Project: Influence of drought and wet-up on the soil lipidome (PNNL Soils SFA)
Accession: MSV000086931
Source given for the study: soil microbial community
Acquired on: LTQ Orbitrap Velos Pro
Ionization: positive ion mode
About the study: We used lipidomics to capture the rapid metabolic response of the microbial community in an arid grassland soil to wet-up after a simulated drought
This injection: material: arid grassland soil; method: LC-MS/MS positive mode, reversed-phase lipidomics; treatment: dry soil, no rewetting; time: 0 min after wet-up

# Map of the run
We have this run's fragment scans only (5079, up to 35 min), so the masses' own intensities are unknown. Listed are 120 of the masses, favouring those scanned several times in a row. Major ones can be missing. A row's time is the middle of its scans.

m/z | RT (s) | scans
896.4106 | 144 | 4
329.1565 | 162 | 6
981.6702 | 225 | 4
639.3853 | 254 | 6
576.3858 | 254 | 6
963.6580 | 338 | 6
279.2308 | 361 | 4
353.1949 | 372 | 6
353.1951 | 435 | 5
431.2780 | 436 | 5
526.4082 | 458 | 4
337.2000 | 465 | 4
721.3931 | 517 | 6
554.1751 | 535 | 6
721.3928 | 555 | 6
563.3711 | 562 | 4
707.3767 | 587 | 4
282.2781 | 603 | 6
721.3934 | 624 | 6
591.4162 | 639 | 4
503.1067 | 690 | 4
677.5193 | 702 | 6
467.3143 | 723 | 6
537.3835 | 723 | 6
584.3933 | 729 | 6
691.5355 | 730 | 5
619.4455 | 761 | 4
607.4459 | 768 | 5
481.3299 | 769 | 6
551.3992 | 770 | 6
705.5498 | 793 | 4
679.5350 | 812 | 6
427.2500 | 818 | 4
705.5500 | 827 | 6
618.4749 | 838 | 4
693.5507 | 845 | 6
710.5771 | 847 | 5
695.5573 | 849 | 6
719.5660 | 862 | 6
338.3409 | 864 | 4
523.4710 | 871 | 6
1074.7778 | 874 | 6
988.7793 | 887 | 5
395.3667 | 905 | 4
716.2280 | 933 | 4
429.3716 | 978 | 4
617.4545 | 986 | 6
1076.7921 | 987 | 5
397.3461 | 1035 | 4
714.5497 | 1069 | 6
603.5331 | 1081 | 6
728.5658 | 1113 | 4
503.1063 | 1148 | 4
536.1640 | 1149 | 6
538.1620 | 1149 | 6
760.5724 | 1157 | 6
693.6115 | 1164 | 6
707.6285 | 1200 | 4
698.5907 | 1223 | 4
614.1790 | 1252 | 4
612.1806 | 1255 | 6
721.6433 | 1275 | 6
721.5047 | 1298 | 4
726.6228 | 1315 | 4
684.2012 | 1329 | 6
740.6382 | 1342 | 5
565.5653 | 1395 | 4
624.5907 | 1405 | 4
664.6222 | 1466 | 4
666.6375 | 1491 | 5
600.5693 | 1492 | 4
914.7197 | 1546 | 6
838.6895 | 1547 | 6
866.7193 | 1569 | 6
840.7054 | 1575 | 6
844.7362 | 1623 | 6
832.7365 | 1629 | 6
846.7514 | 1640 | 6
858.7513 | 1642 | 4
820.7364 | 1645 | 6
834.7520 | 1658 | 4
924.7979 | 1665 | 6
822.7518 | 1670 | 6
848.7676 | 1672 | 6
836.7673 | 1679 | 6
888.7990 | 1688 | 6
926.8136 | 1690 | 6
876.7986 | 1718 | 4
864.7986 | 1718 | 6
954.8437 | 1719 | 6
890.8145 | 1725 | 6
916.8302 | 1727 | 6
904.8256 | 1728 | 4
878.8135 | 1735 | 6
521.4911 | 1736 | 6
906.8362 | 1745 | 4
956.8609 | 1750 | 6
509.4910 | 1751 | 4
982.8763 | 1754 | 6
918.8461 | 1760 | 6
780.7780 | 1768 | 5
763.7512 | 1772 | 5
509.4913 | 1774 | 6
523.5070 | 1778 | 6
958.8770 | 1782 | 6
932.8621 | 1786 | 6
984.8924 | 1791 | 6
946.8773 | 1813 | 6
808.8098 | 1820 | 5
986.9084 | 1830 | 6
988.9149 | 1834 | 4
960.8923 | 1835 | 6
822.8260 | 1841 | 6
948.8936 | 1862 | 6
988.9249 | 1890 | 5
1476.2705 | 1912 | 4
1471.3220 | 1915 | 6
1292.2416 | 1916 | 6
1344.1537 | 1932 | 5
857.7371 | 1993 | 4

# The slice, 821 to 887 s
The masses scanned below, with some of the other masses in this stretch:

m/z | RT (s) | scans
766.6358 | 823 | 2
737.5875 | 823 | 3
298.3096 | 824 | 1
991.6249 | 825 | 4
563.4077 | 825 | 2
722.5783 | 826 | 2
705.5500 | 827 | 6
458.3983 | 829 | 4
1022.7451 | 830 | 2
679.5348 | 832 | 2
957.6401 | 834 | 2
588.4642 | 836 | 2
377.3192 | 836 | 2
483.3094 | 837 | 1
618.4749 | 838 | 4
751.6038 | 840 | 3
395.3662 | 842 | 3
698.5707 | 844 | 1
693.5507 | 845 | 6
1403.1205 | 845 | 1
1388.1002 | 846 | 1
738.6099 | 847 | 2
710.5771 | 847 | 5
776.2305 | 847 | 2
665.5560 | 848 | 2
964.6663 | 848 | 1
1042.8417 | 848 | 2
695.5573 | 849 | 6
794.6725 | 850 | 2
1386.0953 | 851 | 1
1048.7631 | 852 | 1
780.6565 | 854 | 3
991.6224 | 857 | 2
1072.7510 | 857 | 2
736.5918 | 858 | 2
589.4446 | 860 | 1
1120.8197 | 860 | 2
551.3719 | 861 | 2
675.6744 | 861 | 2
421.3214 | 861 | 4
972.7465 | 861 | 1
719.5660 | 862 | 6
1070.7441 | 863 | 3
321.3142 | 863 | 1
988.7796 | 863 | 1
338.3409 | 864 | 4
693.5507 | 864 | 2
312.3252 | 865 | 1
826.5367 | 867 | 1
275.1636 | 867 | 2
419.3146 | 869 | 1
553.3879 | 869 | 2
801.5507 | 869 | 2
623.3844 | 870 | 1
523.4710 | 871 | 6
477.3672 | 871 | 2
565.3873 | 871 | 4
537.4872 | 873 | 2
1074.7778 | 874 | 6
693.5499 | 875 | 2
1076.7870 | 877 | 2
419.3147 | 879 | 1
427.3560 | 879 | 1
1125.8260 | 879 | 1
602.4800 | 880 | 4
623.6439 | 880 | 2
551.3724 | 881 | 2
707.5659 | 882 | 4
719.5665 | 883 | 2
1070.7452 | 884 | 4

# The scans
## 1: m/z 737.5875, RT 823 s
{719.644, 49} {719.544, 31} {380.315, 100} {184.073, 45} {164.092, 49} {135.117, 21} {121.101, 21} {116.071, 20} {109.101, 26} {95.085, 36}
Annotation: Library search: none. No formula scored well. Low-mass fragments fit 164.092 C7H10N5+, 135.117 C10H15+, 121.101 C9H13+, 116.071 C5H10NO2+, 109.101 C8H13+, 95.085 C7H11+.

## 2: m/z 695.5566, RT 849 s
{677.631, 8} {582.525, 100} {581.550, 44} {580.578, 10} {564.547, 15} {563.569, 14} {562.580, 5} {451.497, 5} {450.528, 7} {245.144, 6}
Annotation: Likely inorganic or metal-containing ion. A better scan would help confirm this.

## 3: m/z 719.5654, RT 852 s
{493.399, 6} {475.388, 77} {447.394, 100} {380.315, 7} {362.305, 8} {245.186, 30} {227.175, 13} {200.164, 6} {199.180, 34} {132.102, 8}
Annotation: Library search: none. Formula candidates: C41H75N4O6+, score 0.22. Low-mass fragments fit 132.102 C6H14NO2+.

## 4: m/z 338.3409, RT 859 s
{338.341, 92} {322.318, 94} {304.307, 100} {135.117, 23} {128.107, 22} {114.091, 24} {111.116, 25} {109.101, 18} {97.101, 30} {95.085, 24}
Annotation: The ion is C22H44NO+.
Annotated peaks: m/z 338.341 C22H44NO+ precursor; m/z 135.117 C10H15+; m/z 128.107 C7H14NO+; m/z 114.091 C6H12NO+; m/z 111.116 C8H15+; m/z 109.101 C8H13+; m/z 97.101 C7H13+; m/z 95.085 C7H11+

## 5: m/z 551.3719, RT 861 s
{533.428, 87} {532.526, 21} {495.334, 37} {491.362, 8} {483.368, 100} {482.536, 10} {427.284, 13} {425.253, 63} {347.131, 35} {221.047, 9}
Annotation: Ion formula probably C35H51O5+. A better scan would help confirm this. Much of the strong signal is not assigned to this ion.

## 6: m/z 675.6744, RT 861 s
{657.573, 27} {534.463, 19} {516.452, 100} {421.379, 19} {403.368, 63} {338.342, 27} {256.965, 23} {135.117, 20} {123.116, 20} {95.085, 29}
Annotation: Ion formula probably C44H87N2O2+. This ion alone may not settle the call.

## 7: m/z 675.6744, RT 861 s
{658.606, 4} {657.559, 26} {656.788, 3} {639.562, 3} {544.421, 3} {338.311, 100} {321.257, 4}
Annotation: Ion formula probably C44H87N2O2+. This ion alone may not settle the call. Much of the strong signal is not assigned to this ion.

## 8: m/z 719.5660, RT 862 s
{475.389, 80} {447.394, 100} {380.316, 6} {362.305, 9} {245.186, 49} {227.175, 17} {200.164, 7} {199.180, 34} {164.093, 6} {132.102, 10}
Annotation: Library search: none. Formula candidates: C39H80N2O7P+, score 0.16; C41H75N4O6+, score 0.16. Low-mass fragments fit 164.093 C7H10N5+, 132.102 C6H14NO2+.

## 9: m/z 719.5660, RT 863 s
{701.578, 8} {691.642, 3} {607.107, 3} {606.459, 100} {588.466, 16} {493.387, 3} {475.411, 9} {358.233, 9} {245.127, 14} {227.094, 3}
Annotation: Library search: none. Formula candidates: C39H80N2O7P+, score 0.11.

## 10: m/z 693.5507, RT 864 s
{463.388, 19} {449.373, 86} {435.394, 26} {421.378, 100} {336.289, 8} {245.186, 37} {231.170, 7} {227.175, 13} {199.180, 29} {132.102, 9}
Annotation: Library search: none. Formula candidates: C37H78N2O7P+, score 0.15. Low-mass fragments fit 132.102 C6H14NO2+.

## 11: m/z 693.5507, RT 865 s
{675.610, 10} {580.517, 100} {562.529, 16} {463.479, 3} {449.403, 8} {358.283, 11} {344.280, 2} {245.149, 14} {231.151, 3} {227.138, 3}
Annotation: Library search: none. Formula candidates: C37H78N2O7P+, score 0.12.

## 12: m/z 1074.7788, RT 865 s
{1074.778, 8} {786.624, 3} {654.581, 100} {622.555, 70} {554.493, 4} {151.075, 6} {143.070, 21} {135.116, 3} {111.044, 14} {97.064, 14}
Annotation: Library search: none. No formula scored well. Low-mass fragments fit 151.075 C9H11O2+, 143.070 C7H11O3+, 111.044 C6H7O2+, 97.064 C6H9O+.

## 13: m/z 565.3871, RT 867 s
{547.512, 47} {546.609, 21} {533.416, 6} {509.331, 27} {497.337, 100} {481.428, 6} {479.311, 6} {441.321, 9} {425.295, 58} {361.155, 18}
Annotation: Ion formula probably C36H53O5+. A better scan would help confirm this.

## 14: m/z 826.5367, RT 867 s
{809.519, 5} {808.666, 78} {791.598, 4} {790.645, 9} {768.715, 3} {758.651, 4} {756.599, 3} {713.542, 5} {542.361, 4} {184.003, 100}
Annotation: Tentatively the lipid PC 40:10 (C48H76NO8P, [M+H]+). A better scan would help confirm this.

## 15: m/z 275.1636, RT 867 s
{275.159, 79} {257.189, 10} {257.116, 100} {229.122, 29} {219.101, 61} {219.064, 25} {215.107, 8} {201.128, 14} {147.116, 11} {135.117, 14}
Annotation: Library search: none. No formula scored well. Neutral losses: C2H6O to 229.122, C4H8 to 219.101. Low-mass fragments fit 147.116 C11H15+, 135.117 C10H15+.

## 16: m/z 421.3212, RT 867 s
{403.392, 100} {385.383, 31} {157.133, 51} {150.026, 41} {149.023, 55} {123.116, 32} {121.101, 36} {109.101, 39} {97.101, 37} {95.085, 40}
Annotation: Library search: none. No formula scored well. Low-mass fragments fit 157.133 C8H17N2O+, 123.116 C9H15+, 121.101 C9H13+, 109.101 C8H13+, 97.101 C7H13+, 95.085 C7H11+.

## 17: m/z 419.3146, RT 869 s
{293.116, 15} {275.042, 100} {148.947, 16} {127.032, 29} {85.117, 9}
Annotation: The ion is C26H43O4+. A better scan would help confirm this. Much of the strong signal is not assigned to this ion.

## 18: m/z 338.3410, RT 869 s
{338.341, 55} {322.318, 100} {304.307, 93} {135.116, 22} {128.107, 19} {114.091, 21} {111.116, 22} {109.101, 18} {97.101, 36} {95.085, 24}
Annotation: The ion is C22H44NO+.
Annotated peaks: m/z 338.341 C22H44NO+ precursor; m/z 135.116 C10H15+; m/z 128.107 C7H14NO+; m/z 114.091 C6H12NO+; m/z 111.116 C8H15+; m/z 109.101 C8H13+; m/z 97.101 C7H13+; m/z 95.085 C7H11+

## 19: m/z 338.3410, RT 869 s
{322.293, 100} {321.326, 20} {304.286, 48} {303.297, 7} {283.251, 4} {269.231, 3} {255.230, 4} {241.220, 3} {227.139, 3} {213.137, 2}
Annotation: Ion formula probably C22H44NO+. A better scan would help confirm this. Much of the strong signal is not assigned to this ion.

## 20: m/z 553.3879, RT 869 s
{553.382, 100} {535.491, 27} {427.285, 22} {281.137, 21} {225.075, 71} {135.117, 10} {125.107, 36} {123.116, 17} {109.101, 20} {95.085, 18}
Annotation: C35H53O5+; most likely C35H52O5 as [M+H]+. No structure assigned.
Annotated peaks: m/z 553.382 C35H53O5+ precursor; m/z 427.285 C27H39O4+; m/z 281.137 C15H21O5+; m/z 225.075 C11H13O5+; m/z 135.117 C10H15+; m/z 123.116 C9H15+; m/z 109.101 C8H13+; m/z 95.085 C7H11+

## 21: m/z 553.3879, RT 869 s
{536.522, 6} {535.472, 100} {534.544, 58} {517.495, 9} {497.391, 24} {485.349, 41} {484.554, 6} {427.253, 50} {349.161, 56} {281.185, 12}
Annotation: Ion formula probably C35H53O5+. A better scan would help confirm this. Much of the strong signal is not assigned to this ion.

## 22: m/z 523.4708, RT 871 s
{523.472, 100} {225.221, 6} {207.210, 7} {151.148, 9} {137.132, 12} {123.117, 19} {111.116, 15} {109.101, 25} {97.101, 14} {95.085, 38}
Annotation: Ion formula probably C33H63O4+.
Annotated peaks: m/z 523.472 C33H63O4+ precursor; m/z 225.221 C15H29O+; m/z 207.210 C15H27+; m/z 151.148 C11H19+; m/z 137.132 C10H17+; m/z 123.117 C9H15+; m/z 111.116 C8H15+; m/z 109.101 C8H13+; m/z 97.101 C7H13+; m/z 95.085 C7H11+

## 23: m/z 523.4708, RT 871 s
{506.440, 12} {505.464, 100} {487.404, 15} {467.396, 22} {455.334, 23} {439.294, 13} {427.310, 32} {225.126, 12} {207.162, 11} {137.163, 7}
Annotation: The ion is C33H63O4+. A better scan would help confirm this.

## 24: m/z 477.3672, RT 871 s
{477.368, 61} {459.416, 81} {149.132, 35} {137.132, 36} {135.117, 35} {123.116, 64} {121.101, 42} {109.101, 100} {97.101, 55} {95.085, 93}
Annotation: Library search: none. No formula scored well. Low-mass fragments fit 149.132 C11H17+, 137.132 C10H17+, 135.117 C10H15+, 123.116 C9H15+, 121.101 C9H13+, 109.101 C8H13+, 97.101 C7H13+, 95.085 C7H11+.

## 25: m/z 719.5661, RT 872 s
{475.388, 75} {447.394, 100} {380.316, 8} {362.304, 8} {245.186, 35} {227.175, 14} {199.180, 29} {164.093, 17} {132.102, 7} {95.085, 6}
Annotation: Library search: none. No formula scored well. Low-mass fragments fit 164.093 C7H10N5+, 132.102 C6H14NO2+, 95.085 C7H11+.

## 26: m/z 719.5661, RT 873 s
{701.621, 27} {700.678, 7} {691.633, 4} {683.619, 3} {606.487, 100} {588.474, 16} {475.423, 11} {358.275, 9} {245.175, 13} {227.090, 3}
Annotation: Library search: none. Formula candidates: C39H80N2O7P+, score 0.11.

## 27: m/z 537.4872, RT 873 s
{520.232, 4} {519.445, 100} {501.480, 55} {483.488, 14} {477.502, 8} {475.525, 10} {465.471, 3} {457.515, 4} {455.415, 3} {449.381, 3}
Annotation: The ion is C34H65O4+. A better scan would help confirm this. Much of the strong signal is not assigned to this ion.

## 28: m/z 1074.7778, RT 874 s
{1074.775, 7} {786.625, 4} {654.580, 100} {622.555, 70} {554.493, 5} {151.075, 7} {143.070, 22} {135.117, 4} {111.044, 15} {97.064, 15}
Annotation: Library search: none. No formula scored well. Low-mass fragments fit 143.070 C7H11O3+, 111.044 C6H7O2+, 97.064 C6H9O+.

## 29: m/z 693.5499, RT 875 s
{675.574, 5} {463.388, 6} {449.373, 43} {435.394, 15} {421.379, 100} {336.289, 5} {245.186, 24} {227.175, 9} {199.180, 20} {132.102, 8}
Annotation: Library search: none. Formula candidates: C39H73N4O6+, score 0.16. Low-mass fragments fit 132.102 C6H14NO2+.

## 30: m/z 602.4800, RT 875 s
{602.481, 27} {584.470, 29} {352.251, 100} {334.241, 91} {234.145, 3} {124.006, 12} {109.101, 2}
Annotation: Ion formula probably C34H68NO5S+. A better scan would help confirm this.
Annotated peaks: m/z 602.481 C34H68NO5S+ precursor; m/z 584.470 C34H66NO4S+ (loss of H2O); m/z 352.251 C17H38NO4S+; m/z 334.241 C17H36NO3S+; m/z 124.006 C2H6NO3S+

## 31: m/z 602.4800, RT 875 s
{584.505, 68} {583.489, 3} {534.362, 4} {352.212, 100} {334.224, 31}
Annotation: Ion formula probably C34H68NO5S+. A better scan would help confirm this.

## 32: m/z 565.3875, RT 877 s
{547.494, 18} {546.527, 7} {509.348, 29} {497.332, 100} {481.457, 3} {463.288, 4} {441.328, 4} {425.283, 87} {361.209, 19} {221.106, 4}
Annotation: Ion formula probably C36H53O5+. A better scan would help confirm this. Much of the strong signal is not assigned to this ion.

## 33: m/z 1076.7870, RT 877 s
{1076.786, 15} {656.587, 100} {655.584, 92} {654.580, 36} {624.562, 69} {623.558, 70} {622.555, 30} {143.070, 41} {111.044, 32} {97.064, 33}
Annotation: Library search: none. No formula scored well. Low-mass fragments fit 143.070 C7H11O3+, 111.044 C6H7O2+, 97.064 C6H9O+.

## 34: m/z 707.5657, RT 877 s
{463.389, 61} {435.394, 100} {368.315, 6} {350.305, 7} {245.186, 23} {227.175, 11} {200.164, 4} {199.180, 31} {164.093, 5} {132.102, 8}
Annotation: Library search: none. Formula candidates: C40H75N4O6+, score 0.14. Low-mass fragments fit 164.093 C7H10N5+, 132.102 C6H14NO2+.

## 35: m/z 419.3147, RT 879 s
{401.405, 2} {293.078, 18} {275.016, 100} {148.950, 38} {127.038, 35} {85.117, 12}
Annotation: Ion formula probably C26H43O4+. Much of the strong signal is not assigned to this ion.

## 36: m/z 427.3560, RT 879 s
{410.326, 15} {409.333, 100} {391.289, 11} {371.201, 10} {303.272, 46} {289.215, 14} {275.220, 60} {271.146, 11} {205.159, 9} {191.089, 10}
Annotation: Ion formula probably C29H47O2+. A better scan would help confirm this. Much of the strong signal is not assigned to this ion.

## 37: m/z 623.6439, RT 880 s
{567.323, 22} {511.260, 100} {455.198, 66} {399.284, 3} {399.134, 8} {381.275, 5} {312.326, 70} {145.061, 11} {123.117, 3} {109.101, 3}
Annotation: Ion formula probably C40H83N2O2+. A better scan would help confirm this. Much of the strong signal is not assigned to this ion.

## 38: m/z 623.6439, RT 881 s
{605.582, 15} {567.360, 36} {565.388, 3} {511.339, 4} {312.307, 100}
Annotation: Ion formula probably C40H83N2O2+. A better scan would help confirm this. Much of the strong signal is not assigned to this ion.

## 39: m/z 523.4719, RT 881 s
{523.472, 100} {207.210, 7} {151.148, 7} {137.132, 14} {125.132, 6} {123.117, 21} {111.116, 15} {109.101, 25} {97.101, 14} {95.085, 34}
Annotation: Ion formula probably C33H63O4+.
Annotated peaks: m/z 523.472 C33H63O4+ precursor; m/z 207.210 C15H27+; m/z 151.148 C11H19+; m/z 137.132 C10H17+; m/z 125.132 C9H17+; m/z 123.117 C9H15+; m/z 111.116 C8H15+; m/z 109.101 C8H13+; m/z 97.101 C7H13+; m/z 95.085 C7H11+

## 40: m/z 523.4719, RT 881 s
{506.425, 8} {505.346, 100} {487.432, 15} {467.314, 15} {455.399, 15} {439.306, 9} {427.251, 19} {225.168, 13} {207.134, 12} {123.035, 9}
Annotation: The ion is C33H63O4+. A better scan would help confirm this. Much of the strong signal is not assigned to this ion.

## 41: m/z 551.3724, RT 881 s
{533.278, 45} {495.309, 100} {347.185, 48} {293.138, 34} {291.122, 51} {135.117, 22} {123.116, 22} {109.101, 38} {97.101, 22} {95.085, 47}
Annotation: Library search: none. Formula candidates: C35H51O5+, score 0.29. Neutral losses: C4H8 to 495.309. Low-mass fragments fit 135.117 C10H15+, 123.116 C9H15+, 109.101 C8H13+, 97.101 C7H13+, 95.085 C7H11+.

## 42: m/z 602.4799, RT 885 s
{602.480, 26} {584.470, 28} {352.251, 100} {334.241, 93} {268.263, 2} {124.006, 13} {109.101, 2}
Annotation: Ion formula probably C34H68NO5S+. A better scan would help confirm this.
Candidates for C34H69NO6S [M+H-H2O]+, with the chance of each: Sulfobacin A, CC(C)CCCCCCCCCCCC(O)CC(=O)NC(CS(=O)(=O)O)C(O)CCCCCCCCCCCC(C)C 14%; something else 86%
Annotated peaks: m/z 602.480 C34H68NO5S+ precursor; m/z 584.470 C34H66NO4S+ (loss of H2O); m/z 352.251 C17H38NO4S+; m/z 334.241 C17H36NO3S+; m/z 124.006 C2H6NO3S+

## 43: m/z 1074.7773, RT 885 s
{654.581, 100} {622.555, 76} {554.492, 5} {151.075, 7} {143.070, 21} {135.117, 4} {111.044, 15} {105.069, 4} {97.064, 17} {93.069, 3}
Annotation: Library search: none. No formula scored well. Low-mass fragments fit 151.075 C9H11O2+, 143.070 C7H11O3+, 111.044 C6H7O2+, 97.064 C6H9O+.

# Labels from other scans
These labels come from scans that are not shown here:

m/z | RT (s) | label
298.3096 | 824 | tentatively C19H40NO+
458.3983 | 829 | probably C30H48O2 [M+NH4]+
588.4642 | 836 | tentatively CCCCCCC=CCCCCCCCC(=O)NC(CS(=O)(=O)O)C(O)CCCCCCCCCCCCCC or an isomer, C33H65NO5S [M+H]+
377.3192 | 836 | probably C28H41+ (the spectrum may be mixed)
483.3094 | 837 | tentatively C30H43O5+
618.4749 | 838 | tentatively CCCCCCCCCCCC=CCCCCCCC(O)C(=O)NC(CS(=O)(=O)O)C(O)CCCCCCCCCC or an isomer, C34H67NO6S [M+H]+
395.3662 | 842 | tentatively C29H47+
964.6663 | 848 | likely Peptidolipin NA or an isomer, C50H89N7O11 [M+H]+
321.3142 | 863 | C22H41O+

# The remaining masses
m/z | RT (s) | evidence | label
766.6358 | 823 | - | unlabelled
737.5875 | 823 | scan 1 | unlabelled
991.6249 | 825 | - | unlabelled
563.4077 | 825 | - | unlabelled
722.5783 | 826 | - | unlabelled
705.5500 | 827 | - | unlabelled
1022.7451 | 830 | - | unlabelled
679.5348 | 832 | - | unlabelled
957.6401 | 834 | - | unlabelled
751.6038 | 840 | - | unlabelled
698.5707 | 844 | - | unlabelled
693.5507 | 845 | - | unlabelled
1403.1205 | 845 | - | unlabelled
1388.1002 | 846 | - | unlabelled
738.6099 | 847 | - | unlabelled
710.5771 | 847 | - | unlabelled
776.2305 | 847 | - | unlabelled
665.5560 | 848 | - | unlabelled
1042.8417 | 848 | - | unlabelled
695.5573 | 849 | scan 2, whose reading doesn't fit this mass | unlabelled
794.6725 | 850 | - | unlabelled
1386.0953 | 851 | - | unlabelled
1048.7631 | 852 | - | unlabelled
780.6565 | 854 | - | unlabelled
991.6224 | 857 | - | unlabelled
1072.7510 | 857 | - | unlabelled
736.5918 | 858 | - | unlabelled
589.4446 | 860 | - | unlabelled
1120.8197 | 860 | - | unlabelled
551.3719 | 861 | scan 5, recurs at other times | tentatively C35H51O5+ (the spectrum may be mixed) (perhaps background, or a peak's tail)
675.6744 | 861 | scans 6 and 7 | tentatively C44H87N2O2+
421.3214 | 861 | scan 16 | unlabelled
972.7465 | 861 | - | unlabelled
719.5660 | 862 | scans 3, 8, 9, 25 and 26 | unlabelled
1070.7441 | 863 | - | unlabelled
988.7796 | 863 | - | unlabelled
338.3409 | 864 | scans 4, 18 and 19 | C22H44NO+
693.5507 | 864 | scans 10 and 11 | unlabelled
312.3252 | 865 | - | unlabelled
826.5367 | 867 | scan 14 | tentatively PC 40:10, C48H76NO8P [M+H]+
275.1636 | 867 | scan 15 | unlabelled
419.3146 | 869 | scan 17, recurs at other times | probably C26H43O4+ (the spectrum may be mixed) (perhaps background, or a peak's tail)
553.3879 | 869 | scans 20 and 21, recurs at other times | probably C35H52O5 [M+H]+ (perhaps background, or a peak's tail)
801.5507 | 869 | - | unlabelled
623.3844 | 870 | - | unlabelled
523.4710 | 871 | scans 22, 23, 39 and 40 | tentatively C33H63O4+
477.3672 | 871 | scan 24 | unlabelled
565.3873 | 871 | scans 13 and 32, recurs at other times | tentatively C36H53O5+ (perhaps background, or a peak's tail)
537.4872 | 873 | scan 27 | probably C34H65O4+ (the spectrum may be mixed)
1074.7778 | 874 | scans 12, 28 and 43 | unlabelled
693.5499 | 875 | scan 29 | unlabelled
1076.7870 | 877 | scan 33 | unlabelled
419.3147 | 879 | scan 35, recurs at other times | tentatively C26H43O4+ (the spectrum may be mixed) (perhaps background, or a peak's tail)
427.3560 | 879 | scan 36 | tentatively C29H47O2+ (the spectrum may be mixed)
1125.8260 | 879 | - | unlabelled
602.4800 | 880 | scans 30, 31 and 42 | tentatively C34H68NO5S+
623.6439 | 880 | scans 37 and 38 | tentatively C40H83N2O2+ (the spectrum may be mixed)
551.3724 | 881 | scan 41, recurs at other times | unlabelled (perhaps background, or a peak's tail)
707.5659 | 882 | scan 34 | unlabelled
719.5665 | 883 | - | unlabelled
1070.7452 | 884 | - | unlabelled